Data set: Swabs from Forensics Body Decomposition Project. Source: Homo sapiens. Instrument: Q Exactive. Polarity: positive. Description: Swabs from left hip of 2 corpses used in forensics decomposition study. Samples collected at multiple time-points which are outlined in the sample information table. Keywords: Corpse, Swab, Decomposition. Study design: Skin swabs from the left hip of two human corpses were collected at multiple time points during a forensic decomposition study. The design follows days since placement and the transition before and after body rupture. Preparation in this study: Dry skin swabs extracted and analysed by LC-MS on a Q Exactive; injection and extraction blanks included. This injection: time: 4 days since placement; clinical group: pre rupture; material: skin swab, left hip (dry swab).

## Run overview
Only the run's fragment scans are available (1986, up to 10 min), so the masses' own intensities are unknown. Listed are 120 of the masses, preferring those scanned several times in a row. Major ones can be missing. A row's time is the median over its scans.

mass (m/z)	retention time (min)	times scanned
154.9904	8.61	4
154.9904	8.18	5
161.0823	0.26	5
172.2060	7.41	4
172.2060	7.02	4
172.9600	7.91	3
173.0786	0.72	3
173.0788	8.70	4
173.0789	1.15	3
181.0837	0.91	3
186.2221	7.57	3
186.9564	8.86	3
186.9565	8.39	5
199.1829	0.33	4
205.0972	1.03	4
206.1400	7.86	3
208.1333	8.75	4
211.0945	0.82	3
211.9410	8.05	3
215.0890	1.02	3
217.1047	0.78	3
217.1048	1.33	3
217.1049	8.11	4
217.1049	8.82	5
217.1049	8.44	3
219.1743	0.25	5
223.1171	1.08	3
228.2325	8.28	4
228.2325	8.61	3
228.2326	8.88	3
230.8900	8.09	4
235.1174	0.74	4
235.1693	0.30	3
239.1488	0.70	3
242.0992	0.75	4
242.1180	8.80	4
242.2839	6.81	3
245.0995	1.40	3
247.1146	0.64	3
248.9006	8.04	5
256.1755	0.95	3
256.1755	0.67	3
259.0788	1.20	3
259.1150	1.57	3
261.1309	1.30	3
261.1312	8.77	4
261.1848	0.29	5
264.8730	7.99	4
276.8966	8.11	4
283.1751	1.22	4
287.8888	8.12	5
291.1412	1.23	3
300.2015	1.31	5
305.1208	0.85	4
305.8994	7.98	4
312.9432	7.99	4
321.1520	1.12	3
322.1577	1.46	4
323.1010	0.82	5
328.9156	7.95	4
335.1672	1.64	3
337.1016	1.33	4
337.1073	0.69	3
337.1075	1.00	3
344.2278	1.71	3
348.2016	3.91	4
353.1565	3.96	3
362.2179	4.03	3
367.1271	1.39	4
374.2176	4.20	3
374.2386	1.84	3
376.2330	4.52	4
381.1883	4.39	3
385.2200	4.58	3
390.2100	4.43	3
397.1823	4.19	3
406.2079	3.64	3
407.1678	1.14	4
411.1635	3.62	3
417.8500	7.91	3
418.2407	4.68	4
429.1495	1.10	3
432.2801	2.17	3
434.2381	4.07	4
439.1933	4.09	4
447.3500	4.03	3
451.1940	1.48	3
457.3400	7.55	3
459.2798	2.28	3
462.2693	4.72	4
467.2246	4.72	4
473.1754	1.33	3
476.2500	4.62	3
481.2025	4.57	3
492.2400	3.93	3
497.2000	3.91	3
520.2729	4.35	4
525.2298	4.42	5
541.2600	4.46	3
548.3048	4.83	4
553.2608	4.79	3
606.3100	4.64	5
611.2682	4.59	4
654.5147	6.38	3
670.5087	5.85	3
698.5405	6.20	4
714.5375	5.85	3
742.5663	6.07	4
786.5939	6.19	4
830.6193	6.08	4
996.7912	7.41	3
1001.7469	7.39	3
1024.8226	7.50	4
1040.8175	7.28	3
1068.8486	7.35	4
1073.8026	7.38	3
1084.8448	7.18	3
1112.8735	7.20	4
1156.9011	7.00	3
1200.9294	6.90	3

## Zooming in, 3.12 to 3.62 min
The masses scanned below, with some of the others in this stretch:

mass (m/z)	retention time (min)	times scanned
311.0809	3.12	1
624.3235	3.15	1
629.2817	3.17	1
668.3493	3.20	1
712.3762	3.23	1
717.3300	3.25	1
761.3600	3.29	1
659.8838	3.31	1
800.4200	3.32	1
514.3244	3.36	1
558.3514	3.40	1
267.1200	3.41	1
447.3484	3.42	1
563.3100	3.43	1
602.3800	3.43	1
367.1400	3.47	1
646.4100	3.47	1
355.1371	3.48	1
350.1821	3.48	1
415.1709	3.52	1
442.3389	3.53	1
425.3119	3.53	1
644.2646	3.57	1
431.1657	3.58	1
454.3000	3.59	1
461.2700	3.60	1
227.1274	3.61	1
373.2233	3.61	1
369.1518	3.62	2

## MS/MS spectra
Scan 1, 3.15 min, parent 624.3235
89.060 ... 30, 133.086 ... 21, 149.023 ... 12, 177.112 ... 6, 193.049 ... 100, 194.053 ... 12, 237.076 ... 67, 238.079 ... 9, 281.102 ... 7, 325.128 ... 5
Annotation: Tentatively O=C(OCCOCCOCCOCCOCCO)c1ccc(C(=O)OCCOCCOCCOCCOCCO)cc1 or a related isomer (C28H46O14, [M+NH4]+).
Possible structures for C28H46O14 [M+NH4]+ (probability):
  O=C(OCCOCCOCCOCCOCCO)c1ccc(C(=O)OCCOCCOCCOCCOCCO)cc1: 0.33
  O=C(OCCOCCOCCOCCOCCO)c1ccccc1C(=O)OCCOCCOCCOCCOCCO (in silico): 0.04
  not listed: 0.63
Peak assignments:
  325.128 C16H21O7+
  281.102 C14H17O6+
  237.076 C12H13O5+
  193.049 C10H9O4+
  149.023 C8H5O3+
  89.060 C4H9O2+

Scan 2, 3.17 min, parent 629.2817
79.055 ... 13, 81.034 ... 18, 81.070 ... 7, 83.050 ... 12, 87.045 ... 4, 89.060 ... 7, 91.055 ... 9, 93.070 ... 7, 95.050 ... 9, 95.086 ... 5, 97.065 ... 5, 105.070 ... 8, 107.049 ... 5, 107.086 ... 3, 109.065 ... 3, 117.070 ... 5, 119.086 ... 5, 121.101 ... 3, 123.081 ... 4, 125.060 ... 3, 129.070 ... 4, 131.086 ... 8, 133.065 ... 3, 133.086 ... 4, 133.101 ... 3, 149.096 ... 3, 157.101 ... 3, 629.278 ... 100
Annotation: Tentative composition C28H46NaO14+. Another ion of the same compound would help confirm this.
Peak assignments:
  629.278 precursor
  157.101 C12H13+
  149.096 C10H13O+
  133.065 C9H9O+
  131.086 C10H11+
  129.070 C10H9+
  125.060 C7H9O2+
  123.081 C8H11O+
  121.101 C9H13+
  119.086 C9H11+
  117.070 C9H9+
  109.065 C7H9O+
  107.086 C8H11+
  107.049 C7H7O+
  105.070 C8H9+
  97.065 C6H9O+
  95.086 C7H11+
  95.050 C6H7O+
  93.070 C7H9+
  91.055 C7H7+
  89.060 C4H9O2+
  87.045 C4H7O2+
  83.050 C5H7O+
  81.070 C6H9+
  81.034 C5H5O+
  79.055 C6H7+

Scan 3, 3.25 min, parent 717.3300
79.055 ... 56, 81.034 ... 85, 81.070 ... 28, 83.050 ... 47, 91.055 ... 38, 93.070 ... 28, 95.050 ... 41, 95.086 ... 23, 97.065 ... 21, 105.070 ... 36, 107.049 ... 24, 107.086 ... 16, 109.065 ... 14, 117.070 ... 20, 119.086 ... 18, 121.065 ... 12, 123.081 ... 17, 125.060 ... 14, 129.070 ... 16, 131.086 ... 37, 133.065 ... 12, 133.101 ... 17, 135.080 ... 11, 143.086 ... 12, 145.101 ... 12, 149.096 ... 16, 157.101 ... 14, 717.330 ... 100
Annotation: C32H54NaO16+; most likely C32H54O16 as [M+Na]+. No structure assigned. Likely class: Benzene and substituted derivatives. Another ion of the same compound would help confirm this.
Peak assignments:
  717.330 precursor
  157.101 C12H13+
  149.096 C10H13O+
  145.101 C11H13+
  143.086 C11H11+
  135.080 C9H11O+
  133.065 C9H9O+
  131.086 C10H11+
  129.070 C10H9+
  125.060 C7H9O2+
  123.081 C8H11O+
  121.065 C8H9O+
  119.086 C9H11+
  117.070 C9H9+
  109.065 C7H9O+
  107.086 C8H11+
  107.049 C7H7O+
  105.070 C8H9+
  97.065 C6H9O+
  95.086 C7H11+
  95.050 C6H7O+
  93.070 C7H9+
  91.055 C7H7+
  83.050 C5H7O+
  81.070 C6H9+
  81.034 C5H5O+
  79.055 C6H7+

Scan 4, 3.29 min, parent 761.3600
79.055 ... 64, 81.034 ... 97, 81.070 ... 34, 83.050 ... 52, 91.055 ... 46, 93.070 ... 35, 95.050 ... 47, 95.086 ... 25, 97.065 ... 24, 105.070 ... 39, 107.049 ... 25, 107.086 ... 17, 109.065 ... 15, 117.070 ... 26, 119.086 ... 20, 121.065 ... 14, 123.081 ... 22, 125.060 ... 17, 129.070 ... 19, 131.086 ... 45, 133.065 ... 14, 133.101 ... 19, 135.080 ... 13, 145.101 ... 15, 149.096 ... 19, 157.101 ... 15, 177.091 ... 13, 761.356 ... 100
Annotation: Tentative composition C34H58NaO17+. Another ion of the same compound would help confirm this.
Peak assignments:
  761.356 precursor
  177.091 C11H13O2+
  157.101 C12H13+
  149.096 C10H13O+
  145.101 C11H13+
  135.080 C9H11O+
  133.065 C9H9O+
  131.086 C10H11+
  129.070 C10H9+
  125.060 C7H9O2+
  123.081 C8H11O+
  121.065 C8H9O+
  119.086 C9H11+
  117.070 C9H9+
  109.065 C7H9O+
  107.086 C8H11+
  107.049 C7H7O+
  105.070 C8H9+
  97.065 C6H9O+
  95.086 C7H11+
  95.050 C6H7O+
  93.070 C7H9+
  91.055 C7H7+
  83.050 C5H7O+
  81.070 C6H9+
  81.034 C5H5O+
  79.055 C6H7+

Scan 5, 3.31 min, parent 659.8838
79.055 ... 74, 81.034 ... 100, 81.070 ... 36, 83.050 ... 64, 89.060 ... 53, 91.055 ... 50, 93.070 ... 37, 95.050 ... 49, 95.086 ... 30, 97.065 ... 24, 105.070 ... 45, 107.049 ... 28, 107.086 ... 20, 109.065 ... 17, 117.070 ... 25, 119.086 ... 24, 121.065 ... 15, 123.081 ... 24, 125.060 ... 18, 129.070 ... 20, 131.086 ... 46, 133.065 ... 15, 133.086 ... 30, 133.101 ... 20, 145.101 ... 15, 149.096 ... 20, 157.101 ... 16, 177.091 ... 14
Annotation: Low-mass fragments fit 157.101 C12H13+, 145.101 C11H13+, 131.086 C10H11+, 129.070 C10H9+, 123.081 C8H11O+, 121.065 C8H9O+, 119.086 C9H11+, 117.070 C9H9+, 109.065 C7H9O+, 107.086 C8H11+, 107.049 C7H7O+, 105.070 C8H9+, 97.065 C6H9O+, 95.086 C7H11+, 95.050 C6H7O+, 93.070 C7H9+, 91.055 C7H7+, 89.060 C4H9O2+, 83.050 C5H7O+, 81.070 C6H9+, 81.034 C5H5O+, 79.055 C6H7+. Possible markers: 91.055 (benzyl or tropylium), 89.060 (polyethylene glycol unit).

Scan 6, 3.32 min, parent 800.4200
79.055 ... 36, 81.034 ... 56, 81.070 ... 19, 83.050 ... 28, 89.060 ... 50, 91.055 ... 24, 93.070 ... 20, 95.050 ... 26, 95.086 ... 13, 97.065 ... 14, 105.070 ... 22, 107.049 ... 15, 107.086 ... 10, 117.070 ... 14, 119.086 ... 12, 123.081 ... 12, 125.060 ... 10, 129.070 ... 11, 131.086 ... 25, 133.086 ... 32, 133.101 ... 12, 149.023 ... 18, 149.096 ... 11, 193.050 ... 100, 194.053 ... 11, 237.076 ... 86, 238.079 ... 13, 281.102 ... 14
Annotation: Low-mass fragments fit 131.086 C10H11+, 129.070 C10H9+, 119.086 C9H11+, 117.070 C9H9+, 107.086 C8H11+, 107.049 C7H7O+, 105.070 C8H9+, 97.065 C6H9O+, 95.086 C7H11+, 95.050 C6H7O+, 93.070 C7H9+, 91.055 C7H7+, 89.060 C4H9O2+, 83.050 C5H7O+, 81.070 C6H9+, 81.034 C5H5O+, 79.055 C6H7+. Possible markers: 91.055 (benzyl or tropylium), 89.060 (polyethylene glycol unit).

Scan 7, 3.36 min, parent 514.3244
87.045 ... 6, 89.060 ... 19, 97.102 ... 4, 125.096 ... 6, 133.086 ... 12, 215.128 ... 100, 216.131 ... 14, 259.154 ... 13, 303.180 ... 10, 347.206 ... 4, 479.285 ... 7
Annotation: C23H48NO11+; most likely C23H44O11 as [M+NH4]+. No structure assigned.
Peak assignments:
  479.285 C23H43O10+
  259.154 C13H23O5+
  215.128 C11H19O4+
  125.096 C8H13O+
  97.102 C7H13+
  89.060 C4H9O2+
  87.045 C4H7O2+

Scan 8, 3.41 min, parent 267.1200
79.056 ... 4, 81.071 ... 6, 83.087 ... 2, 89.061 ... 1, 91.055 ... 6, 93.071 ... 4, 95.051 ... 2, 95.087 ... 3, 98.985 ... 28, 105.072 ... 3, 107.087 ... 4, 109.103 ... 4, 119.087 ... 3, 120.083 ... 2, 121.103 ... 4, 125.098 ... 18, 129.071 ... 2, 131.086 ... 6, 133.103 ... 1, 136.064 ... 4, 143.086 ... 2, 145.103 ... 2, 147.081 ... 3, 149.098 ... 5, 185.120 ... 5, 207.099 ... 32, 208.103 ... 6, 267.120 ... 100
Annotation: Tentative composition C12H20NaO5+.
Peak assignments:
  267.120 precursor
  207.099 C10H16NaO3+
  147.081 C10H11O+
  143.086 C11H11+
  131.086 C10H11+
  91.055 C7H7+
  89.061 C4H9O2+
  81.071 C6H9+

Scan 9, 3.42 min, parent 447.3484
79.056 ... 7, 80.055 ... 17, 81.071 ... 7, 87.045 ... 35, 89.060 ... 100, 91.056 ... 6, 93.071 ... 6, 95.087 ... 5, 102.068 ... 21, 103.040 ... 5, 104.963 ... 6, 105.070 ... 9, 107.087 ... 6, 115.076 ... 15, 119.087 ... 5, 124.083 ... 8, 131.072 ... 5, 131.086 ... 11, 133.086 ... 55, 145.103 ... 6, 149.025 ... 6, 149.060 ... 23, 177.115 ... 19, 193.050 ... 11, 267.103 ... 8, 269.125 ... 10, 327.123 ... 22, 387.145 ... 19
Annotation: Low-mass fragments fit 131.086 C10H11+, 115.076 C6H11O2+, 105.070 C8H9+, 89.060 C4H9O2+, 87.045 C4H7O2+, 81.071 C6H9+. Possible markers: 89.060 (polyethylene glycol unit).

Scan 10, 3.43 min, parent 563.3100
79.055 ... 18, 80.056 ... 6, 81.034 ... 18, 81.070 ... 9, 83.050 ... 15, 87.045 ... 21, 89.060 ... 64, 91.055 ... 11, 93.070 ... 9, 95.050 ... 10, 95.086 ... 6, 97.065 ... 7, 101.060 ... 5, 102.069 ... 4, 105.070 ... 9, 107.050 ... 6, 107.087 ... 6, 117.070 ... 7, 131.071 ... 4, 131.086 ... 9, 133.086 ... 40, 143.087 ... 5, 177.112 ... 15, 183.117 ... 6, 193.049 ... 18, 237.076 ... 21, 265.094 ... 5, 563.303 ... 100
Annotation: Low-mass fragments fit 131.086 C10H11+, 131.071 C6H11O3+, 117.070 C9H9+, 107.050 C7H7O+, 105.070 C8H9+, 101.060 C5H9O2+, 97.065 C6H9O+, 95.086 C7H11+, 95.050 C6H7O+, 93.070 C7H9+, 91.055 C7H7+, 89.060 C4H9O2+, 87.045 C4H7O2+, 83.050 C5H7O+, 81.070 C6H9+, 81.034 C5H5O+, 79.055 C6H7+. Possible markers: 91.055 (benzyl or tropylium), 89.060 (polyethylene glycol unit).

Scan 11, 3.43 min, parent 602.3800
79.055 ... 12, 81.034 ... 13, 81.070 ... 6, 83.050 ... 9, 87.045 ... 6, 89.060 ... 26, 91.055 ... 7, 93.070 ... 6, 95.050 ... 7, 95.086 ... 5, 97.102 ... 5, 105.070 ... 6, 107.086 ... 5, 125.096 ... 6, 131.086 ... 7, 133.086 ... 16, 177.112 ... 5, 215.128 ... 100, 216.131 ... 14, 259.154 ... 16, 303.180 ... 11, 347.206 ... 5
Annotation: Tentative formulas, best first: C33H52N3O7+, score 0.44. Low-mass fragments fit 131.086 C10H11+, 105.070 C8H9+, 95.050 C6H7O+, 93.070 C7H9+, 91.055 C7H7+, 89.060 C4H9O2+, 87.045 C4H7O2+, 83.050 C5H7O+, 81.070 C6H9+, 81.034 C5H5O+, 79.055 C6H7+. Possible markers: 89.060 (polyethylene glycol unit).

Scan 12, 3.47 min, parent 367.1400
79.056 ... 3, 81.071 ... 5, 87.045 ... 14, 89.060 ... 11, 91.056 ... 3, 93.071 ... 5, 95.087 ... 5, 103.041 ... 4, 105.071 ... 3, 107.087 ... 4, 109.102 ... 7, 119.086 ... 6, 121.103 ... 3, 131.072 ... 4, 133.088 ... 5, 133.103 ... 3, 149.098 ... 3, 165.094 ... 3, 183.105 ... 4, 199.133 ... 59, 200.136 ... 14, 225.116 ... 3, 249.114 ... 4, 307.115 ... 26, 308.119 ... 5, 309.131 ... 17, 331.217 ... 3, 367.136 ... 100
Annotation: Low-mass fragments fit 119.086 C9H11+, 109.102 C8H13+, 89.060 C4H9O2+, 87.045 C4H7O2+. Possible markers: 89.060 (polyethylene glycol unit).

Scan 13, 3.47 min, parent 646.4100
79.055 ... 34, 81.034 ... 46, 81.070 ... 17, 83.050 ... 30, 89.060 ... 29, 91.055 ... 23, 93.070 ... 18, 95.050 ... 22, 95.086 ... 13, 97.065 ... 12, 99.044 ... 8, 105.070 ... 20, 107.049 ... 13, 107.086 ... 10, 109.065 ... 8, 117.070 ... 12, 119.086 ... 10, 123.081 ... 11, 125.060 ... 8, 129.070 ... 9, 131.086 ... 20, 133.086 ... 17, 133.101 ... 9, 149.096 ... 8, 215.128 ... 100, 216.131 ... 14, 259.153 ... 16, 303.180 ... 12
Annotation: Low-mass fragments fit 131.086 C10H11+, 129.070 C10H9+, 119.086 C9H11+, 117.070 C9H9+, 109.065 C7H9O+, 107.086 C8H11+, 107.049 C7H7O+, 105.070 C8H9+, 99.044 C5H7O2+, 97.065 C6H9O+, 95.086 C7H11+, 95.050 C6H7O+, 93.070 C7H9+, 91.055 C7H7+, 89.060 C4H9O2+, 83.050 C5H7O+, 81.070 C6H9+, 81.034 C5H5O+, 79.055 C6H7+. Possible markers: 91.055 (benzyl or tropylium), 89.060 (polyethylene glycol unit).

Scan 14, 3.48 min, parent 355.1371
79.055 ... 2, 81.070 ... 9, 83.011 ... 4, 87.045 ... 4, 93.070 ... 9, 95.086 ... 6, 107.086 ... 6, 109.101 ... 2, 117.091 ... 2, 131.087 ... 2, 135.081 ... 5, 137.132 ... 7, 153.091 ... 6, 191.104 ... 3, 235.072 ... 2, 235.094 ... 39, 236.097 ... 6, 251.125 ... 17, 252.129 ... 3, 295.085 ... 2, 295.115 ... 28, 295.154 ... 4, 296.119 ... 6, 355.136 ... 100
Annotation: C15H24NaO8+; most likely C15H24O8 as [M+Na]+. No structure assigned.
Peak assignments:
  355.136 precursor
  295.115 C13H20NaO6+
  251.125 C12H20NaO4+
  235.094 C11H16NaO4+
  191.104 C10H16NaO2+
  153.091 C9H13O2+
  137.132 C10H17+
  135.081 C9H11O+
  117.091 C6H13O2+
  109.101 C8H13+
  107.086 C8H11+
  95.086 C7H11+
  93.070 C7H9+
  87.045 C4H7O2+
  83.011 C2H4NaO2+
  81.070 C6H9+
  79.055 C6H7+

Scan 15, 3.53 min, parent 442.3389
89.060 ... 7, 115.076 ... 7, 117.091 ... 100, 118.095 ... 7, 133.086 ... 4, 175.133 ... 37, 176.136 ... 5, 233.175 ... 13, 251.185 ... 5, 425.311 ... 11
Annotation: [M+NH4]+ of C21H44O8, probably PPG (7), CC(O)COC(C)COC(C)COC(C)COC(C)COC(C)COC(C)CO. Likely class: Organooxygen compounds.
Possible structures for C21H44O8 [M+NH4]+ (probability):
  PPG (7), CC(O)COC(C)COC(C)COC(C)COC(C)COC(C)COC(C)CO: 0.75
  CC(O)COCC(C)OCC(C)OCC(C)OCC(C)OCC(C)OCC(C)O: 0.04
  not listed: 0.21
Peak assignments:
  425.311 C21H45O8+
  251.185 C12H27O5+
  233.175 C12H25O4+
  175.133 C9H19O3+
  117.091 C6H13O2+
  115.076 C6H11O2+
  89.060 C4H9O2+ (*COC(C)CO)

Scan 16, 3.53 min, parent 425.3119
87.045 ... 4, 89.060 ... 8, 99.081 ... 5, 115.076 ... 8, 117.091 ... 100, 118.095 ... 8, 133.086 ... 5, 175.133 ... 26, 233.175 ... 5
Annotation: Appears at about the same time as scan 15, and the two masses fit one molecule, C21H44O8, as [M+NH4]+ there and [M+H]+ here. [M+H]+ of C21H44O8; best candidate, uncertain: PPG (7), CC(O)COC(C)COC(C)COC(C)COC(C)COC(C)COC(C)CO. Likely class: Organooxygen compounds.
Possible structures for C21H44O8 [M+H]+ (probability):
  PPG (7), CC(O)COC(C)COC(C)COC(C)COC(C)COC(C)COC(C)CO: 0.67
  CC(O)COCC(C)OCC(C)OCC(C)OCC(C)OCC(C)OCC(C)O: 0.07
  OCCCOCCCOCCCOCCCOCCCOCCCOCCCO: 0.06
  not listed: 0.20
Peak assignments:
  233.175 C12H25O4+
  175.133 C9H19O3+
  117.091 C6H13O2+
  115.076 C6H11O2+
  99.081 C6H11O+
  89.060 C4H9O2+
  87.045 C4H7O2+

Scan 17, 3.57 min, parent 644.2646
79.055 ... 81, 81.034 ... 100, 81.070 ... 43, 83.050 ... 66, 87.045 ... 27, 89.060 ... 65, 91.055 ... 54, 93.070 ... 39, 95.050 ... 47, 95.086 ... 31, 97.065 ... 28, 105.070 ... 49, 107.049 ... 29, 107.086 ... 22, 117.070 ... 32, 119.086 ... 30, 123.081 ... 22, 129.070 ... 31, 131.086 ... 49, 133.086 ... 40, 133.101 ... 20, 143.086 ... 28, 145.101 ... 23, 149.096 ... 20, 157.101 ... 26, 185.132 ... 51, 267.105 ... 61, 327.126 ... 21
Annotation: Low-mass fragments fit 157.101 C12H13+, 145.101 C11H13+, 143.086 C11H11+, 131.086 C10H11+, 129.070 C10H9+, 123.081 C8H11O+, 119.086 C9H11+, 117.070 C9H9+, 107.086 C8H11+, 107.049 C7H7O+, 105.070 C8H9+, 97.065 C6H9O+, 95.086 C7H11+, 95.050 C6H7O+, 93.070 C7H9+, 91.055 C7H7+, 89.060 C4H9O2+, 87.045 C4H7O2+, 83.050 C5H7O+, 81.070 C6H9+, 81.034 C5H5O+, 79.055 C6H7+. Possible markers: 91.055 (benzyl or tropylium), 89.060 (polyethylene glycol unit).

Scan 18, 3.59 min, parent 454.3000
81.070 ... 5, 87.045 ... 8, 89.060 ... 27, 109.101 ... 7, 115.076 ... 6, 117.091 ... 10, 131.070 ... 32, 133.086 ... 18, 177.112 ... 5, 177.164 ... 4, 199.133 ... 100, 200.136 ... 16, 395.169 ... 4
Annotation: Tentative formulas, best first: C21H44NO9+, score 0.46. Low-mass fragments fit 117.091 C6H13O2+, 115.076 C6H11O2+, 109.101 C8H13+, 89.060 C4H9O2+, 87.045 C4H7O2+. Possible markers: 89.060 (polyethylene glycol unit).

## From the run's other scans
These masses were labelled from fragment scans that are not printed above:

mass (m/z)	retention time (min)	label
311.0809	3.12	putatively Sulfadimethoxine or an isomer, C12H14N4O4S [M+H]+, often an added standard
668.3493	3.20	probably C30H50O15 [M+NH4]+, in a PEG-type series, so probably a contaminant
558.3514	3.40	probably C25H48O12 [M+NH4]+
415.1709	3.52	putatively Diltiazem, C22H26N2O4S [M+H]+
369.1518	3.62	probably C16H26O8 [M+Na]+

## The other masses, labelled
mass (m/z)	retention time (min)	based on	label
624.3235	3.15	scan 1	tentatively O=C(OCCOCCOCCOCCOCCO)c1ccc(C(=O)OCCOCCOCCOCCOCCO)cc1 or an isomer, C28H46O14 [M+NH4]+, usually a lab contaminant
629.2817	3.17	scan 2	tentatively C28H46NaO14+
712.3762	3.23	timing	probably [M+NH4]+ of the molecule that gives 717.3300 (C32H54O16)
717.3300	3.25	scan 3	probably C32H54O16 [M+Na]+
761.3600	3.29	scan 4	tentatively C34H58NaO17+
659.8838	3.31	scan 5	unknown
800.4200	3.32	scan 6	unknown
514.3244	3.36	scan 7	probably C23H44O11 [M+NH4]+
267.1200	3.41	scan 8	tentatively C12H20NaO5+
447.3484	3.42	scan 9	unknown
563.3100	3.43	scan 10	unknown
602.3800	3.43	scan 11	unknown
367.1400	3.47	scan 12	unknown
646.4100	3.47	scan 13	unknown
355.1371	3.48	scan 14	probably C15H24O8 [M+Na]+
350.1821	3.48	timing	probably [M+NH4]+ of the molecule that gives 355.1371 (C15H24O8)
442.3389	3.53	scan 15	likely PPG (7), C21H44O8 [M+NH4]+, usually a lab contaminant
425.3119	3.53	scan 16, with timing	probably [M+H]+ of the molecule that gives 442.3389 (likely PPG (7)), usually a lab contaminant
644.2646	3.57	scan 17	unknown
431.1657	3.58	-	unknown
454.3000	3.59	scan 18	unknown
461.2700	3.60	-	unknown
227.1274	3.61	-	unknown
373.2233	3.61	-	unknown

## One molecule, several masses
- At 3.25 min, 2 masses probably come from one molecule, C32H54O16: 717.3300 [M+Na]+ and 712.3762 [M+NH4]+.
- At 3.48 min, 2 masses probably come from one molecule, C15H24O8: 355.1371 [M+Na]+ and 350.1821 [M+NH4]+.
- At 3.53 min, 2 masses probably come from one molecule, likely PPG (7) (C21H44O8), usually a lab contaminant: 442.3389 [M+NH4]+ and 425.3119 [M+H]+.